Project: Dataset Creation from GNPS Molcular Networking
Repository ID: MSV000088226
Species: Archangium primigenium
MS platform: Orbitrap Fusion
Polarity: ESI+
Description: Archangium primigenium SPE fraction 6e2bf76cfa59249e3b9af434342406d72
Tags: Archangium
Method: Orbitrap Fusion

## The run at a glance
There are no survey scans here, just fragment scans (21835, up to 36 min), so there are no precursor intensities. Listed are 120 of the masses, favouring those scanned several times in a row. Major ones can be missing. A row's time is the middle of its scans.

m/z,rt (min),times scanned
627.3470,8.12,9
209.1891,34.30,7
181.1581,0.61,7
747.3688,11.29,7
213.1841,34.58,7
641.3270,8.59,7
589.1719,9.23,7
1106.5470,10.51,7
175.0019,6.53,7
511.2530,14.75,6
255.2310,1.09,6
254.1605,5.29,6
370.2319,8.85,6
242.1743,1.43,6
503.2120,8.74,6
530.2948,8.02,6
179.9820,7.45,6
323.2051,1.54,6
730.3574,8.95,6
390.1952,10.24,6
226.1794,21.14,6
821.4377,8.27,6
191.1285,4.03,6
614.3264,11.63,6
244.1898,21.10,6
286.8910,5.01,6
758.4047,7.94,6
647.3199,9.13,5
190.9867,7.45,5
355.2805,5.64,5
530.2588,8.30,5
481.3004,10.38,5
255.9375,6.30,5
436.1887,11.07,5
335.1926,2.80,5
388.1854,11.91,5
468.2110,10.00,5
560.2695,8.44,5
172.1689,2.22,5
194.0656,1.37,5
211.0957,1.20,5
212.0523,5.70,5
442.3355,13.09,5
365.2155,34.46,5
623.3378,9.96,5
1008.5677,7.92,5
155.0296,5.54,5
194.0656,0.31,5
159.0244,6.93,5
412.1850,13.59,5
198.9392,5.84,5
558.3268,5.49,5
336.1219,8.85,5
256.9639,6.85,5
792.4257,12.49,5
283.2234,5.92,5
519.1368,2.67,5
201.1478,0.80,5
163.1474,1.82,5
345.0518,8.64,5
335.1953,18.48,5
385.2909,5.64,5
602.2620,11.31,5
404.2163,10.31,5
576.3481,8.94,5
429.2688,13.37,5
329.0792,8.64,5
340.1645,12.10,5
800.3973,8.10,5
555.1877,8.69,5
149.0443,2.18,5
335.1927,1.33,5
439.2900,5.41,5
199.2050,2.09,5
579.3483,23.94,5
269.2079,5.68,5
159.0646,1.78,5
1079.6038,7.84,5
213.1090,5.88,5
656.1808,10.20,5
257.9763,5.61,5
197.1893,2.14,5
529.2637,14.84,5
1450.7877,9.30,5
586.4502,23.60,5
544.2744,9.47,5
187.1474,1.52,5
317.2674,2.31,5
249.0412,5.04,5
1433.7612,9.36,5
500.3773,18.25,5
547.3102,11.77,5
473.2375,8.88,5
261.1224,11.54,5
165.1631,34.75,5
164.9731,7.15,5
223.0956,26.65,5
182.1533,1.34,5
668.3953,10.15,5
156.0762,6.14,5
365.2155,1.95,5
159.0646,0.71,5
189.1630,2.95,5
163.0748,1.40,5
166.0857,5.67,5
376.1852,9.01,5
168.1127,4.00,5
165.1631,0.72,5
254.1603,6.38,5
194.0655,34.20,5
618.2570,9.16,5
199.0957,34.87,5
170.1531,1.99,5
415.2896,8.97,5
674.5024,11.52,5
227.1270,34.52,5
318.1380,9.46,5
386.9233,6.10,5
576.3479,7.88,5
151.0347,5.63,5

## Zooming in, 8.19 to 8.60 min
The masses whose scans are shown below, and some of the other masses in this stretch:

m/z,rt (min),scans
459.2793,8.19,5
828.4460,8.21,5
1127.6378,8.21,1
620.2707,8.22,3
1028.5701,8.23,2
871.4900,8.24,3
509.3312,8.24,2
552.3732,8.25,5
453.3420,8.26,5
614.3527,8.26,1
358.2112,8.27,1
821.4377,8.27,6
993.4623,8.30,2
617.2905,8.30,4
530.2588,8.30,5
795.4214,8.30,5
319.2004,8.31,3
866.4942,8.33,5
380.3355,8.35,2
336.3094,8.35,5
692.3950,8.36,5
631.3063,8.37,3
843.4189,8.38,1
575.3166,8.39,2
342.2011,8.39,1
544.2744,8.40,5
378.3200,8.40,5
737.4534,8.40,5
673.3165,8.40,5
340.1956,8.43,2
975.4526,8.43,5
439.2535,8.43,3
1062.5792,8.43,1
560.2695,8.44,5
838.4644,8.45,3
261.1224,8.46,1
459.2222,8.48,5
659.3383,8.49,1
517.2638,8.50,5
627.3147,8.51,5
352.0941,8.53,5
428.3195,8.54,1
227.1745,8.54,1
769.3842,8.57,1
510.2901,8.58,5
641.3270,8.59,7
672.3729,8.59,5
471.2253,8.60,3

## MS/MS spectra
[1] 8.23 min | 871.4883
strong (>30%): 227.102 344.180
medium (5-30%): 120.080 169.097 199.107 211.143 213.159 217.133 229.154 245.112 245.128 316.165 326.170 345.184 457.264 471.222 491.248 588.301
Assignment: Ion C43H67N8O11+, likely [M+H]+ of C43H66N8O11; structure open. (p = 0.72).
Peaks: 588.301 = C29H42N5O8+; 344.180 = C15H26N3O6+; 326.170 = C15H24N3O5+; 316.165 = C17H22N3O3+; 245.128 = C14H17N2O2+; 245.112 = C10H17N2O5+; 229.154 = C11H21N2O3+; 227.102 = C10H15N2O4+; 217.133 = C13H17N2O+; 213.159 = C11H21N2O2+; 211.143 = C11H19N2O2+; 199.107 = C9H15N2O3+; 169.097 = C8H13N2O2+; 120.080 = C8H10N+

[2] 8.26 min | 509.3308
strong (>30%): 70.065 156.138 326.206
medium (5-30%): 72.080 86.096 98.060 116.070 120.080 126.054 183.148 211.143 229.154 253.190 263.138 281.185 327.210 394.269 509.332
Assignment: Low-mass fragments fit 156.138 C9H18NO+, 126.054 C6H8NO2+, 120.080 C8H10N+, 116.070 C5H10NO2+, 98.060 C5H8NO+, 86.096 C5H12N+, 72.080 C4H10N+, 70.065 C4H8N+. Possible markers: 86.096 (leucine or isoleucine immonium), 70.065 (proline immonium). Formula candidates: C26H45N4O6+ 0.13. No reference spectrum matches.

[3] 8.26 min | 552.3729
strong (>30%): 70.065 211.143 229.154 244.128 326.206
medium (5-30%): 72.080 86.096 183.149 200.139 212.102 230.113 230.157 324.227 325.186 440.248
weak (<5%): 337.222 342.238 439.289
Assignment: Ion C28H50N5O6+, likely [M+H]+ of C28H49N5O6; structure open. (p = 0.96).
Peaks: 440.248 = C20H34N5O6+; 439.289 = C22H39N4O5+; 342.238 = C17H32N3O4+; 337.222 = C17H29N4O3+; 326.206 = C16H28N3O4+; 325.186 = C15H25N4O4+; 324.227 = C17H30N3O3+; 244.128 = C10H18N3O4+; 230.113 = C9H16N3O4+; 229.154 = C11H21N2O3+; 212.102 = C9H14N3O3+; 211.143 = C11H19N2O2+; 200.139 = C9H18N3O2+; 183.149 = C10H19N2O+; 86.096 = C5H12N+; 72.080 = C4H10N+; 70.065 = C4H8N+

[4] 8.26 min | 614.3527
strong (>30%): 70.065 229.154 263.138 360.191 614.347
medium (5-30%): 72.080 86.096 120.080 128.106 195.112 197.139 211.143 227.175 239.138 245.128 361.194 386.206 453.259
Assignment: Low-mass fragments fit 128.106 C7H14NO+, 120.080 C8H10N+, 86.096 C5H12N+, 72.080 C4H10N+, 70.065 C4H8N+. Possible markers: 120.080 (phenylalanine immonium), 70.065 (proline immonium). Formula: undetermined. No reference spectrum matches.

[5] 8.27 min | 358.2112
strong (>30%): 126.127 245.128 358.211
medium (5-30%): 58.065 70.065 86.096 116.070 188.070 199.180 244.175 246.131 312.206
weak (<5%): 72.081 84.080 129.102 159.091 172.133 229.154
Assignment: Ion C20H28N3O3+, likely [M+H]+ of C20H27N3O3; structure open. (p = 0.85).
Peaks: 358.211 = C20H28N3O3+ precursor; 312.206 = C19H26N3O+; 245.128 = C14H17N2O2+; 229.154 = C11H21N2O3+; 199.180 = C11H23N2O+; 188.070 = C11H10NO2+; 129.102 = C6H13N2O+; 126.127 = C8H16N+; 116.070 = C5H10NO2+; 86.096 = C5H12N+; 84.080 = C5H10N+; 72.081 = C4H10N+; 70.065 = C4H8N+; 58.065 = C3H8N+

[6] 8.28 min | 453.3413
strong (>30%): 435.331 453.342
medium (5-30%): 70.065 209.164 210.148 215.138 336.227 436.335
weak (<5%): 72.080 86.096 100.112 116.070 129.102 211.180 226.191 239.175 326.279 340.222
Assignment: Tentatively O=C1CCCCC(=O)NCCCCCCNC(=O)CCCCC(=O)NCCCCCCN1 or a related isomer (C24H44N4O4, [M+H]+). (p = 0.52). Likely class: Lactams.
Ranked candidates for C24H44N4O4 [M+H]+: O=C1CCCCC(=O)NCCCCCCNC(=O)CCCCC(=O)NCCCCCCN1 0.21; O=C1CCCCCNC(=O)CCCCCNC(=O)CCCCCNC(=O)CCCCCN1 0.05; something else 0.74
Peaks: 453.342 = C24H45N4O4+ precursor; 435.331 = C24H43N4O3+; 340.222 = C17H30N3O4+; 336.227 = C18H30N3O3+; 326.279 = C18H36N3O2+; 239.175 = C13H23N2O2+; 226.191 = C12H24N3O+; 215.138 = C10H19N2O3+; 211.180 = C12H23N2O+; 210.148 = C12H20NO2+; 209.164 = C12H21N2O+; 116.070 = C5H10NO2+; 100.112 = C6H14N+; 86.096 = C5H12N+; 72.080 = C4H10N+; 70.065 = C4H8N+

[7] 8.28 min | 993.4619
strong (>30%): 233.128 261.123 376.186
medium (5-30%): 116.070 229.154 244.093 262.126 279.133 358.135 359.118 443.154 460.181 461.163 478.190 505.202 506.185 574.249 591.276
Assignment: Low-mass fragments fit 116.070 C5H10NO2+. Formula: undetermined. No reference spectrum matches.

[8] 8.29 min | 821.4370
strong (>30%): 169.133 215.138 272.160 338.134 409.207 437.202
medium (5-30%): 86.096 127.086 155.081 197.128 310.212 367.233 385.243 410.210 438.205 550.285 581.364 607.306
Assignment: Ion C38H61N8O12+, likely [M+H]+ of C38H60N8O12; structure open. (p = 0.93).
Ranked candidates for C38H60N8O12 [M+H]+: CC(C)CC(NC(=O)C(NC(=O)C1CCCN1C(=O)C(CCC(=O)O)NC(=O)C1CCC(=O)N1)C(C)C)C(=O)NCC(=O)N1CCCC1C(=O)NC(C(=O)O)C(C)C (in silico) 0.20; something else 0.80
Peaks: 607.306 = C28H43N6O9+; 581.364 = C28H49N6O7+; 385.243 = C18H33N4O5+; 367.233 = C18H31N4O4+; 338.134 = C15H20N3O6+; 310.212 = C16H28N3O3+; 272.160 = C12H22N3O4+; 215.138 = C10H19N2O3+; 197.128 = C10H17N2O2+; 169.133 = C9H17N2O+; 155.081 = C7H11N2O2+; 127.086 = C6H11N2O+; 86.096 = C5H12N+

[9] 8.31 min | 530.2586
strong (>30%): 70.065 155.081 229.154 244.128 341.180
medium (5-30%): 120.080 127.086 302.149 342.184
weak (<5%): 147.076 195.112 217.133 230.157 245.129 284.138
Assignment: Low-mass fragments fit 155.081 C7H11N2O2+, 127.086 C6H11N2O+, 120.080 C8H10N+, 70.065 C4H8N+. Possible markers: 70.065 (proline immonium). Formula candidates: C26H36N5O7+ 0.33. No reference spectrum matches.

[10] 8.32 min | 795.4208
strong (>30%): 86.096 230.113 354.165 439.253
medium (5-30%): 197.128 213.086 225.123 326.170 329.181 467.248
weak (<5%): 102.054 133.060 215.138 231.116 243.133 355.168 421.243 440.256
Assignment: Ion C36H59N8O12+, likely [M+H]+ of C36H58N8O12; structure open. (p = 0.89). Likely class: Polypeptides.
Peaks: 354.165 = C16H24N3O6+; 329.181 = C14H25N4O5+; 326.170 = C15H24N3O5+; 243.133 = C11H19N2O4+; 230.113 = C9H16N3O4+; 225.123 = C11H17N2O3+; 213.086 = C9H13N2O4+; 197.128 = C10H17N2O2+; 133.060 = C4H9N2O3+; 102.054 = C4H8NO2+; 86.096 = C5H12N+

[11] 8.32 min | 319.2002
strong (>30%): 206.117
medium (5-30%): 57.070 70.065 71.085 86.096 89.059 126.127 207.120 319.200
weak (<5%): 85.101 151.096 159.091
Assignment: Ion C18H27N2O3+, likely [M+H]+ of C18H26N2O3; structure open. (p = 0.85). Likely class: Carboxylic acids and derivatives.
Ranked candidates for C18H26N2O3 [M+H]+: CC(C)CC1NC(C)(C)N(C(Cc2ccccc2)C(=O)O)C1=O (in silico) 0.10; something else 0.90
Peaks: 319.200 = C18H27N2O3+ precursor; 206.117 = C12H16NO2+; 126.127 = C8H16N+; 86.096 = C5H12N+; 71.085 = C5H11+; 70.065 = C4H8N+; 57.070 = C4H9+

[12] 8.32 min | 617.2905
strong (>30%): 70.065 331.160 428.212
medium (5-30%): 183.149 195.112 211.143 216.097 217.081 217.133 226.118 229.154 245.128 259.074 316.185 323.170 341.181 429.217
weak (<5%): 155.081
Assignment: Ion C29H41N6O9+, likely [M+H]+ of C29H40N6O9; structure open. (p = 0.99). Likely class: Polypeptides.
Peaks: 428.212 = C18H30N5O7+; 341.181 = C15H25N4O5+; 331.160 = C13H23N4O6+; 323.170 = C15H23N4O4+; 316.185 = C14H26N3O5+; 259.074 = C18H11O2+; 245.128 = C14H17N2O2+; 229.154 = C11H21N2O3+; 226.118 = C10H16N3O3+; 217.133 = C13H17N2O+; 217.081 = C8H13N2O5+; 216.097 = C8H14N3O4+; 211.143 = C11H19N2O2+; 195.112 = C10H15N2O2+; 183.149 = C10H19N2O+; 155.081 = C7H11N2O2+; 70.065 = C4H8N+

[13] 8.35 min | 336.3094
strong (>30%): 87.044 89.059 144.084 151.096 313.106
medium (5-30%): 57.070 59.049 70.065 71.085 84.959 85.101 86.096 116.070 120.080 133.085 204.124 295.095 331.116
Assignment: Ion formula C18H42NO4+; adduct and structure open. (p = 1.00).
Peaks: 151.096 = C6H15O4+; 87.044 = C4H7O2+; 85.101 = C6H13+; 71.085 = C5H11+; 59.049 = C3H7O+; 57.070 = C4H9+

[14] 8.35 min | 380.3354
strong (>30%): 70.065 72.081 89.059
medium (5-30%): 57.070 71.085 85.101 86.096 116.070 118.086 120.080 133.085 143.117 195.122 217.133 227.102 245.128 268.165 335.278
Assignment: Ion formula C20H46NO5+; adduct and structure open. (p = 1.00). Likely class: Organooxygen compounds.
Peaks: 335.278 = C18H39O5+; 195.122 = C8H19O5+; 85.101 = C6H13+; 71.085 = C5H11+; 57.070 = C4H9+

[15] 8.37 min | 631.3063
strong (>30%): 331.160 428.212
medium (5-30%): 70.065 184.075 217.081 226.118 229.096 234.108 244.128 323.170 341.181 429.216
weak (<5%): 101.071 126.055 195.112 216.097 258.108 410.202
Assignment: Ion C30H43N6O9+, likely [M+H]+ of C30H42N6O9; structure open. (p = 0.94). Likely class: Polypeptides.
Ranked candidates for C30H42N6O9 [M+H]+: CCC(=O)NC(Cc1ccccc1)C(=O)N1CCCC1C(=O)N1CCCC1C(=O)NC(CCC(N)=O)C(=O)NC(CO)C(=O)O (in silico) 0.10; something else 0.90
Peaks: 428.212 = C18H30N5O7+; 341.181 = C15H25N4O5+; 331.160 = C13H23N4O6+; 323.170 = C15H23N4O4+; 258.108 = C10H16N3O5+; 244.128 = C10H18N3O4+; 234.108 = C8H16N3O5+; 229.096 = C13H13N2O2+; 226.118 = C10H16N3O3+; 217.081 = C8H13N2O5+; 216.097 = C8H14N3O4+; 195.112 = C10H15N2O2+; 184.075 = C12H10NO+; 70.065 = C4H8N+

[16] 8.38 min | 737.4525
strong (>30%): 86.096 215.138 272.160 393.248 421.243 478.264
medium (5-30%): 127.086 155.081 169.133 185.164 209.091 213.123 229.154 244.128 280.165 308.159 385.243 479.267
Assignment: Low-mass fragments fit 169.133 C9H17N2O+, 155.081 C7H11N2O2+, 127.086 C6H11N2O+, 86.096 C5H12N+. Possible markers: 86.096 (leucine or isoleucine immonium). Formula: undetermined. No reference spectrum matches.

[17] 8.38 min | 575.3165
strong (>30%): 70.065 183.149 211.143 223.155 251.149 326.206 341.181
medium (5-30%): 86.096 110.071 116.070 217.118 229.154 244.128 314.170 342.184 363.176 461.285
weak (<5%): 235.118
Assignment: Ion formula probably C28H43N6O7+. (p = 0.52).
Peaks: 461.285 = C23H37N6O4+; 363.176 = C16H23N6O4+; 341.181 = C15H25N4O5+; 326.206 = C16H28N3O4+; 314.170 = C14H24N3O5+; 251.149 = C12H19N4O2+; 244.128 = C10H18N3O4+; 235.118 = C11H15N4O2+; 229.154 = C11H21N2O3+; 223.155 = C11H19N4O+; 217.118 = C9H17N2O4+; 211.143 = C11H19N2O2+; 183.149 = C10H19N2O+; 116.070 = C5H10NO2+; 110.071 = C5H8N3+; 86.096 = C5H12N+; 70.065 = C4H8N+

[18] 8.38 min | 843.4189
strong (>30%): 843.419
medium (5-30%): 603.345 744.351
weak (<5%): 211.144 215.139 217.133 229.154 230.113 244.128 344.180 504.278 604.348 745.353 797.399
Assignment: Ion C38H60N8NaO12+, likely [M+Na]+ of C38H60N8O12; structure open. Another ion of the same compound would help confirm this. (p = 0.77).
Peaks: 843.419 = C38H60N8NaO12+ precursor; 744.351 = C33H51N7NaO11+; 244.128 = C10H18N3O4+; 230.113 = C9H16N3O4+; 229.154 = C11H21N2O3+; 217.133 = C13H17N2O+; 215.139 = C10H19N2O3+

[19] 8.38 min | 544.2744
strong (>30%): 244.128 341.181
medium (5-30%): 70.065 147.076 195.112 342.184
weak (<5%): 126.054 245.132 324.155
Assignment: Ion formula probably C27H38N5O7+. (p = 0.51).
Peaks: 341.181 = C15H25N4O5+; 244.128 = C10H18N3O4+; 195.112 = C10H15N2O2+; 147.076 = C5H11N2O3+; 70.065 = C4H8N+

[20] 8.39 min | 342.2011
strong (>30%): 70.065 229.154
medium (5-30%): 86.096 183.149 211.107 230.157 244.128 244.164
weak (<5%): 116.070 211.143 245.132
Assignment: Ion C16H28N3O5+, likely [M+H]+ of C16H27N3O5; structure open. (p = 0.83).
Peaks: 244.164 = C11H22N3O3+; 244.128 = C10H18N3O4+; 229.154 = C11H21N2O3+; 211.107 = C10H15N2O3+; 183.149 = C10H19N2O+; 86.096 = C5H12N+; 70.065 = C4H8N+

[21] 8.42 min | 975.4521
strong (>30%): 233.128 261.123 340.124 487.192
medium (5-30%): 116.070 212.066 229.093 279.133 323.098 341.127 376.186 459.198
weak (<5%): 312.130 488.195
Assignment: Ion formula probably C47H63N10O13+. (p = 0.60).
Peaks: 340.124 = C13H18N5O6+; 323.098 = C13H15N4O6+; 279.133 = C14H19N2O4+; 261.123 = C14H17N2O3+; 233.128 = C13H17N2O2+; 229.093 = C8H13N4O4+; 116.070 = C5H10NO2+

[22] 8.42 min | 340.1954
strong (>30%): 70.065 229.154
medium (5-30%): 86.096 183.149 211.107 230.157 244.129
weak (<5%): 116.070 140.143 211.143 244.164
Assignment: Low-mass fragments fit 86.096 C5H12N+, 70.065 C4H8N+. Possible markers: 70.065 (proline immonium). Formula: undetermined. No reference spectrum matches.

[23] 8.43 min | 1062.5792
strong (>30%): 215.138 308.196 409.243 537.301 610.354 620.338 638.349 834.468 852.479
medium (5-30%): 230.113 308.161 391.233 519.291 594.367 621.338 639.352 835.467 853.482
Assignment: Ion formula probably C49H80N11O15+. Another ion of the same compound would help confirm this. (p = 0.78).
Peaks: 852.479 = C39H66N9O12+; 308.196 = C16H26N3O3+; 308.161 = C16H18N7+; 230.113 = C9H16N3O4+; 215.138 = C10H19N2O3+

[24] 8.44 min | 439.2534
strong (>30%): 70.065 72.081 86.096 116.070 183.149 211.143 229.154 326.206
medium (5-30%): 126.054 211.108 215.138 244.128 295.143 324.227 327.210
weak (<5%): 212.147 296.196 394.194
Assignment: Ion C21H35N4O6+, likely [M+H]+ of C21H34N4O6; structure open. (p = 0.93).
Peaks: 326.206 = C16H28N3O4+; 324.227 = C17H30N3O3+; 296.196 = C15H26N3O3+; 295.143 = C18H19N2O2+; 244.128 = C10H18N3O4+; 229.154 = C11H21N2O3+; 215.138 = C10H19N2O3+; 211.143 = C11H19N2O2+; 211.108 = C10H15N2O3+; 183.149 = C10H19N2O+; 126.054 = C6H8NO2+; 116.070 = C5H10NO2+; 86.096 = C5H12N+; 72.081 = C4H10N+; 70.065 = C4H8N+

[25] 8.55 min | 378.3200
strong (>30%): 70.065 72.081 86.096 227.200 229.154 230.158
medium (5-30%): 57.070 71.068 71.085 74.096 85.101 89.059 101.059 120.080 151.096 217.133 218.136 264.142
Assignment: Ion formula probably C20H44NO5+. (p = 0.72).
Peaks: 151.096 = C6H15O4+; 101.059 = C5H9O2+; 85.101 = C6H13+; 71.085 = C5H11+; 57.070 = C4H9+

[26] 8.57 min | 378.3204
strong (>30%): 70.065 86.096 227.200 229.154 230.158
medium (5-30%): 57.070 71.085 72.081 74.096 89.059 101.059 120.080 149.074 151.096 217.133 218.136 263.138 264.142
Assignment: Ion formula probably C20H44NO5+. (p = 0.72).
Peaks: 151.096 = C6H15O4+; 101.059 = C5H9O2+; 71.085 = C5H11+; 57.070 = C4H9+

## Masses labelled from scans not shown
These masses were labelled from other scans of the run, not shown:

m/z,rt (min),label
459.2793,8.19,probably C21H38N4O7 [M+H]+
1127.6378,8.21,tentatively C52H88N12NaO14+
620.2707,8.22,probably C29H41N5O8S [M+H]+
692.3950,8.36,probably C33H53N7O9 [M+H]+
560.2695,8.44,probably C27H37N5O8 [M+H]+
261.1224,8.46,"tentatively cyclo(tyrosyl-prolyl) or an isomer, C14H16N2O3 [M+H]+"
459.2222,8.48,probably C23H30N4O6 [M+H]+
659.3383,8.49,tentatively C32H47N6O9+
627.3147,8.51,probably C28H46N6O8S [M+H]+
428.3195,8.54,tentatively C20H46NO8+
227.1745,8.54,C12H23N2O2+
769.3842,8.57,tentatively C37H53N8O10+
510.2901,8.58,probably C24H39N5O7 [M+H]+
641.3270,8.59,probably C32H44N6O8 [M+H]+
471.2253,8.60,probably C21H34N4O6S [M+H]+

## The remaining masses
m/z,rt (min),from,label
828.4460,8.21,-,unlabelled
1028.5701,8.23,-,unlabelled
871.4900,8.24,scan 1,probably C43H66N8O11 [M+H]+
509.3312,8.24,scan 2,unlabelled
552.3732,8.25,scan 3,probably C28H49N5O6 [M+H]+
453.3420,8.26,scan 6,"tentatively O=C1CCCCC(=O)NCCCCCCNC(=O)CCCCC(=O)NCCCCCCN1 or an isomer, C24H44N4O4 [M+H]+, usually a lab contaminant"
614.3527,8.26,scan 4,unlabelled
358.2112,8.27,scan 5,probably C20H27N3O3 [M+H]+
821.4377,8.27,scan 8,probably C38H60N8O12 [M+H]+
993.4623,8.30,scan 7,unlabelled
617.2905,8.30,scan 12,probably C29H40N6O9 [M+H]+
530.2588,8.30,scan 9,unlabelled
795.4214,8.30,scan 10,probably C36H58N8O12 [M+H]+
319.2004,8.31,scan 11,probably C18H26N2O3 [M+H]+
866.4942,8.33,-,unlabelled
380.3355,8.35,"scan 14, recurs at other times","C20H46NO5+ (perhaps background, or a peak's tail)"
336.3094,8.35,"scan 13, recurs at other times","C18H42NO4+ (perhaps background, or a peak's tail)"
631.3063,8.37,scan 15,probably C30H42N6O9 [M+H]+
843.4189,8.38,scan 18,probably C38H60N8O12 [M+Na]+
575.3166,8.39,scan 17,tentatively C28H43N6O7+
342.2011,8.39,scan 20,probably C16H27N3O5 [M+H]+
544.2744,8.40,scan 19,tentatively C27H38N5O7+
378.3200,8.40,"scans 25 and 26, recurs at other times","tentatively C20H44NO5+ (perhaps background, or a peak's tail)"
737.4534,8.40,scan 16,unlabelled
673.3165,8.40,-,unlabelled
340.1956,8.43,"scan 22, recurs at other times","unlabelled (perhaps background, or a peak's tail)"
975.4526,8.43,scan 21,tentatively C47H63N10O13+
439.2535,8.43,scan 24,probably C21H34N4O6 [M+H]+
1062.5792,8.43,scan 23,tentatively C49H80N11O15+
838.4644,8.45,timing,probably [M+NH4]+ of the molecule that gives 843.4189 (C38H60N8O12)
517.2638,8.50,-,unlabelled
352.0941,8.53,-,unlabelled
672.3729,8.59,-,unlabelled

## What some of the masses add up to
- At 8.38 min, 2 masses probably come from one molecule, C38H60N8O12: 843.4189 [M+Na]+ and 838.4644 [M+NH4]+.